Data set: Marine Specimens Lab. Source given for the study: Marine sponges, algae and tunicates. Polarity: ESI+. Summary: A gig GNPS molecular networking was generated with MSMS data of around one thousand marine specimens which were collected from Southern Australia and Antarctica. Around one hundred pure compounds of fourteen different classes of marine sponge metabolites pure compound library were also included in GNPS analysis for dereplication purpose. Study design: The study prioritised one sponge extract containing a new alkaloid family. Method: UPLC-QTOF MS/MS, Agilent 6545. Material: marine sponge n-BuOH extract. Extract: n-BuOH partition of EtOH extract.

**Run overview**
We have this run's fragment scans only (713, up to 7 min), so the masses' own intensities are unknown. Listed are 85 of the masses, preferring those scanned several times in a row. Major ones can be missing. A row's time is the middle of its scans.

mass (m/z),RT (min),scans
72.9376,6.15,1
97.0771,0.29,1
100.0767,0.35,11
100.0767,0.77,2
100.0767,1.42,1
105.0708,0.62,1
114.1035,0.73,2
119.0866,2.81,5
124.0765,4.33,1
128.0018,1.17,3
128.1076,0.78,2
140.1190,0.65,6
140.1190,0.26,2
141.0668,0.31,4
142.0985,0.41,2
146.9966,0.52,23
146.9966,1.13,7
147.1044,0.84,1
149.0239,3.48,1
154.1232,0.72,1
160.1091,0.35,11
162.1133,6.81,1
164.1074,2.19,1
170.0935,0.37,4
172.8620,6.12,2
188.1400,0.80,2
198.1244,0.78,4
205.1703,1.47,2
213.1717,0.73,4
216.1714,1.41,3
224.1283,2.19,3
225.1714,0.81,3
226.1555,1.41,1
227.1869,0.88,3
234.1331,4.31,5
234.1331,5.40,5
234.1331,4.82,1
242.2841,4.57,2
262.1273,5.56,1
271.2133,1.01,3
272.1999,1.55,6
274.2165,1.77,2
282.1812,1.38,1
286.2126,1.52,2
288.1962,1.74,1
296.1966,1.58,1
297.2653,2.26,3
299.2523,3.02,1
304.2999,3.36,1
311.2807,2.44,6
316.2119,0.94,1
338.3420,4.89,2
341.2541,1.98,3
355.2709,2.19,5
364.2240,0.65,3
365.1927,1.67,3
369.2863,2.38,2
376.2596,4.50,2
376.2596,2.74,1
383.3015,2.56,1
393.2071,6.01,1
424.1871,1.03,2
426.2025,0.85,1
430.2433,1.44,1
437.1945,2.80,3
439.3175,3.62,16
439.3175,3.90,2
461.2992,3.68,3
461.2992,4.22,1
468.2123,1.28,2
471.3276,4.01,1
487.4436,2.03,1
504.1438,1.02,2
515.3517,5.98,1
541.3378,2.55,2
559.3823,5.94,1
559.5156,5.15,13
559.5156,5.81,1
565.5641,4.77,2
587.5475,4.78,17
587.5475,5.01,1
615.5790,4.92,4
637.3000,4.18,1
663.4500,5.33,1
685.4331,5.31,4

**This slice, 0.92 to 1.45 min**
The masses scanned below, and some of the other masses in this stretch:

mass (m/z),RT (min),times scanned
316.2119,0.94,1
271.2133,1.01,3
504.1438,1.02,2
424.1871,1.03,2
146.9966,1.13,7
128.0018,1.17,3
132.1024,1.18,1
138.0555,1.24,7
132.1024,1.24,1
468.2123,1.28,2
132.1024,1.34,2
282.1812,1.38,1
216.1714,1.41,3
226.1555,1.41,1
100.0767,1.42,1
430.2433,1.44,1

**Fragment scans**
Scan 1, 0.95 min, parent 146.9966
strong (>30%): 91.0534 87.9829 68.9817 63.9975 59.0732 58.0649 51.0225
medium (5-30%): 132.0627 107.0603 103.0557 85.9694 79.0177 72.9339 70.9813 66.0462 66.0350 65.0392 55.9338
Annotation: Reads as inorganic or metal-containing ion. This scan alone may not settle the call. Confidence 0.75.

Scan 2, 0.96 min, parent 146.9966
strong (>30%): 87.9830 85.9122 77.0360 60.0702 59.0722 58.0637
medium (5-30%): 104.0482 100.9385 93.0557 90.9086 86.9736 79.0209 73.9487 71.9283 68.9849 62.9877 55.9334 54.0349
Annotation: Reads as inorganic or metal-containing ion. This scan alone may not settle the call. Confidence 0.67.

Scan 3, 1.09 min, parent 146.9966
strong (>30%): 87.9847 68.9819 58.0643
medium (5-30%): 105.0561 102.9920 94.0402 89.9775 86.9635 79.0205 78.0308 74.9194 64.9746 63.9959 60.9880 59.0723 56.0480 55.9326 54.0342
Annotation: Reads as inorganic or metal-containing ion. This scan alone may not settle the call. Confidence 0.75.

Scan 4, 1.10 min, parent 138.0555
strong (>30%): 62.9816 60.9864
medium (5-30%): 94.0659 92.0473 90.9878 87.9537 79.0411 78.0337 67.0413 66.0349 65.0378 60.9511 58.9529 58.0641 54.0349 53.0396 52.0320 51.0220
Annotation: Neutral losses: C2H4O2 to 78.0337. Composition C7H8NO2+; not identified further. Some main peaks are unassigned, so the spectrum may be mixed.

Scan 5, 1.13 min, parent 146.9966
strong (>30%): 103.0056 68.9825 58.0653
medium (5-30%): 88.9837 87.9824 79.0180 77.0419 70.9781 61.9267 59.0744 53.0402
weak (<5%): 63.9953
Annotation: Reads as inorganic or metal-containing ion. This scan alone may not settle the call. Confidence 0.67.

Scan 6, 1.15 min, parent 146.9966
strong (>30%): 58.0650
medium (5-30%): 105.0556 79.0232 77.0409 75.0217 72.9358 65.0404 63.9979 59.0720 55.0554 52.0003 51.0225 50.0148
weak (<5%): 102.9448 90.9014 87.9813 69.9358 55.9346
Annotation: Reads as inorganic or metal-containing ion. This scan alone may not settle the call. Confidence 0.71.

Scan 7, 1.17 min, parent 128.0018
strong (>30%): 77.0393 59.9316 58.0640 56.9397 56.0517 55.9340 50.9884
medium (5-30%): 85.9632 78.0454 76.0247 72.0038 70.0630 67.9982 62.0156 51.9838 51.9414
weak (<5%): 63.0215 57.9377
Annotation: Low-mass fragments fit 77.0393 C6H5+. No formula scored well. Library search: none.

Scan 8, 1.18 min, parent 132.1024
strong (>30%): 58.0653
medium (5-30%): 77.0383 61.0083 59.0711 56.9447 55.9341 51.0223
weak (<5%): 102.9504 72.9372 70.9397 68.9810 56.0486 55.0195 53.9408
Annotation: Ion C6H14NO2+, likely [M+H]+ of C6H13NO2; structure open. Confidence 0.71. Class: Carboxylic acids and derivatives.

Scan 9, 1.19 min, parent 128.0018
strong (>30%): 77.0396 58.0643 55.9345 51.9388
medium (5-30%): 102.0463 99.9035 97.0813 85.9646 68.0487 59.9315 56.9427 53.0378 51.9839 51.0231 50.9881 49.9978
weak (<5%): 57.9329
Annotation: Low-mass fragments fit 51.0231 C4H3+. No formula scored well. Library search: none.

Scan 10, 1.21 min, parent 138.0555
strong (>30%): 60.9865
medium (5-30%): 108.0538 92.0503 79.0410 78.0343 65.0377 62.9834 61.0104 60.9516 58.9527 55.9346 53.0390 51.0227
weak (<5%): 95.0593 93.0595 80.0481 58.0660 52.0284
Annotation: Neutral losses: CH2O2 to 92.0503, C2H4O2 to 78.0343. Best ion formula, uncertain: C7H8NO2+. This scan alone may not settle the call. Some main peaks are unassigned, so the spectrum may be mixed.

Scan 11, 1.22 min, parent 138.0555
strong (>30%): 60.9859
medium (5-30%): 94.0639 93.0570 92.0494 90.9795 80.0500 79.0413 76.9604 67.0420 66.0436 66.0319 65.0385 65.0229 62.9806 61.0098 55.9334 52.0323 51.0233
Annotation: Neutral losses: CH2O2 to 92.0494. Best ion formula, uncertain: C7H8NO2+. This scan alone may not settle the call. Some main peaks are unassigned, so the spectrum may be mixed.

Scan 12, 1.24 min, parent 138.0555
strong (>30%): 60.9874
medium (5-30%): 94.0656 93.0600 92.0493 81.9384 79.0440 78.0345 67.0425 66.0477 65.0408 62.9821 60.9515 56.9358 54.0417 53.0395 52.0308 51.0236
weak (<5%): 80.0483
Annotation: Neutral losses: CH2O2 to 92.0493, C2H4O2 to 78.0345. Composition C7H8NO2+; not identified further. This scan alone may not settle the call. Some main peaks are unassigned, so the spectrum may be mixed.

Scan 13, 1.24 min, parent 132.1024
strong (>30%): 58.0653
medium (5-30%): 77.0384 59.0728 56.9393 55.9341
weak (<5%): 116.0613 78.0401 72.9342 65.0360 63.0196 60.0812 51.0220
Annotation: Ion C6H14NO2+, likely [M+H]+ of C6H13NO2; structure open. Confidence 0.72. Class: Carboxylic acids and derivatives.

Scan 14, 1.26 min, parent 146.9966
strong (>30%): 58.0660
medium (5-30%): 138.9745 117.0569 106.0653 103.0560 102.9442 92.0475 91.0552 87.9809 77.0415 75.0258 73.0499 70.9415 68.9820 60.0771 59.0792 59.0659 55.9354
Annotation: Reads as inorganic or metal-containing ion. This scan alone may not settle the call. Confidence 0.62.

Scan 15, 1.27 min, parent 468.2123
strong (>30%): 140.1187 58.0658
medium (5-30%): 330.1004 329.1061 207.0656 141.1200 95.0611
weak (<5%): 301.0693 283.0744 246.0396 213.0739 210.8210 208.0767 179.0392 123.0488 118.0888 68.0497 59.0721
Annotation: Low-mass fragments fit 95.0611 C5H7N2+, 58.0658 C3H8N+. No formula scored well. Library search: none.

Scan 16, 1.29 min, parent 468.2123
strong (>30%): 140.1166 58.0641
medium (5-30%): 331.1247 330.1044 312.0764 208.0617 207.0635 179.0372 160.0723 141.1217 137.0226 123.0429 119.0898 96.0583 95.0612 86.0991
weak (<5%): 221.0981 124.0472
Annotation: Low-mass fragments fit 95.0612 C5H7N2+, 58.0641 C3H8N+. No formula scored well. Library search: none.

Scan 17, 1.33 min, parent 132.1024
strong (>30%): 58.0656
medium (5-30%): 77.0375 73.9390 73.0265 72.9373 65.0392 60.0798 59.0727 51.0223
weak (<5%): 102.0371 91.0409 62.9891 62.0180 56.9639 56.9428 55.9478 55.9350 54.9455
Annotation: Composition C6H14NO2+; not identified further. Confidence 0.98. Class: Carboxylic acids and derivatives. This scan alone may not settle the call.

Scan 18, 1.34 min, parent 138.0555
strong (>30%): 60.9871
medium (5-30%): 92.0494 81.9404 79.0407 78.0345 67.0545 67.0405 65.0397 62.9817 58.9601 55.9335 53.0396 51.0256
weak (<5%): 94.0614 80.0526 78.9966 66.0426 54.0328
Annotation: Neutral losses: CH2O2 to 92.0494, C2H4O2 to 78.0345. Composition C7H8NO2+; not identified further. This scan alone may not settle the call. Some main peaks are unassigned, so the spectrum may be mixed.

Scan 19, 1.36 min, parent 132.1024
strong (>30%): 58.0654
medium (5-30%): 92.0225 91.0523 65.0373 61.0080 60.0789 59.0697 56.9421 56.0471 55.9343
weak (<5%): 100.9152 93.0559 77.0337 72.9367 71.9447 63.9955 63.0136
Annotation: Ion C6H14NO2+, likely [M+H]+ of C6H13NO2; structure open. Confidence 0.71. Class: Carboxylic acids and derivatives.

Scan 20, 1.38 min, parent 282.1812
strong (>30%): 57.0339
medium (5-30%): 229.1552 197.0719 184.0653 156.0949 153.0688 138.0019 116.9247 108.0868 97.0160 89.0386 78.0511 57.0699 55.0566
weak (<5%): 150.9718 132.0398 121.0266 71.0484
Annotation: Low-mass fragments fit 89.0386 C7H5+, 57.0699 C4H9+, 57.0339 C3H5O+. No formula scored well. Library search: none.

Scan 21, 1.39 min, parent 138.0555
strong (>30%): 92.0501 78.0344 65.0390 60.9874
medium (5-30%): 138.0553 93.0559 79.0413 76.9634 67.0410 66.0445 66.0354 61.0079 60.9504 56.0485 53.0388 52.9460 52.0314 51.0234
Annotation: Neutral losses: CH2O2 to 92.0501, C2H4O2 to 78.0344. Composition C7H8NO2+; not identified further. Confidence 1.00. Class: Pyridines and derivatives.

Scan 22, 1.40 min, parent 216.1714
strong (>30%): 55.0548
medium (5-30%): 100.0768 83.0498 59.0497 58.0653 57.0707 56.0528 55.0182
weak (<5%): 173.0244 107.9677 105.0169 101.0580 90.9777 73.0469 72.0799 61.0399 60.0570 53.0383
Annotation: Low-mass fragments fit 100.0768 C5H10NO+, 59.0497 C3H7O+, 57.0707 C4H9+, 55.0548 C4H7+, 55.0182 C3H3O+. No formula scored well. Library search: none.

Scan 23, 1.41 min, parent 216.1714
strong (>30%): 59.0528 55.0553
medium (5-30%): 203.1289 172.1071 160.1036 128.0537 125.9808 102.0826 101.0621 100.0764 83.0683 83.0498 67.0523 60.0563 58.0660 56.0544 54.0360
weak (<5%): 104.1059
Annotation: Low-mass fragments fit 58.0660 C3H8N+, 55.0553 C4H7+. No formula scored well. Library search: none.

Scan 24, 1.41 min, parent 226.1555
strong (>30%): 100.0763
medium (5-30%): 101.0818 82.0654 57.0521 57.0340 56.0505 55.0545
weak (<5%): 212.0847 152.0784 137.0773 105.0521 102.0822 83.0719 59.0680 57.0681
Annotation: Best ion formula, uncertain: C14H21NNa+. This ion alone may not settle the call. Some main peaks are unassigned, so the spectrum may be mixed.

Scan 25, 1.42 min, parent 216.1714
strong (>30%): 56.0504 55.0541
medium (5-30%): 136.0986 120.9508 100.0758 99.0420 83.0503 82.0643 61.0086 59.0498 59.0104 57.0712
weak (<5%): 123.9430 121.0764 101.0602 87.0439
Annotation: Low-mass fragments fit 83.0503 C5H7O+, 59.0498 C3H7O+, 57.0712 C4H9+, 56.0504 C3H6N+, 55.0541 C4H7+. No formula scored well. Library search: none.

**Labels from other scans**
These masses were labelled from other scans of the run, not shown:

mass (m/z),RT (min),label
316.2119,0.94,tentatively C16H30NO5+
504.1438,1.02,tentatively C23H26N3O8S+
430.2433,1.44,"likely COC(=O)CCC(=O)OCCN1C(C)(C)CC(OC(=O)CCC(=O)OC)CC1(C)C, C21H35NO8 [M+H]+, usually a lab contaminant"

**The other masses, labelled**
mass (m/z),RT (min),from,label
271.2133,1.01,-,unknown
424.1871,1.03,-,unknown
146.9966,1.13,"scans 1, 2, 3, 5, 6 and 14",probably an inorganic or metal-containing ion
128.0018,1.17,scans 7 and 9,unknown
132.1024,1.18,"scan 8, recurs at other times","probably C6H13NO2 [M+H]+ (perhaps background, or a peak's tail)"
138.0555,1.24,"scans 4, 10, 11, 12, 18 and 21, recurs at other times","probably C7H8NO2+ (the spectrum may be mixed) (perhaps background, or a peak's tail)"
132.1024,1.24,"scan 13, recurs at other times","probably C6H13NO2 [M+H]+ (perhaps background, or a peak's tail)"
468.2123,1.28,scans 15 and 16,unknown
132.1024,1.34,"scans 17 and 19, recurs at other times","probably C6H13NO2 [M+H]+ (perhaps background, or a peak's tail)"
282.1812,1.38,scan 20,unknown
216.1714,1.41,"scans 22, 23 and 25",unknown
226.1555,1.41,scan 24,tentatively C14H21NNa+ (the spectrum may be mixed)
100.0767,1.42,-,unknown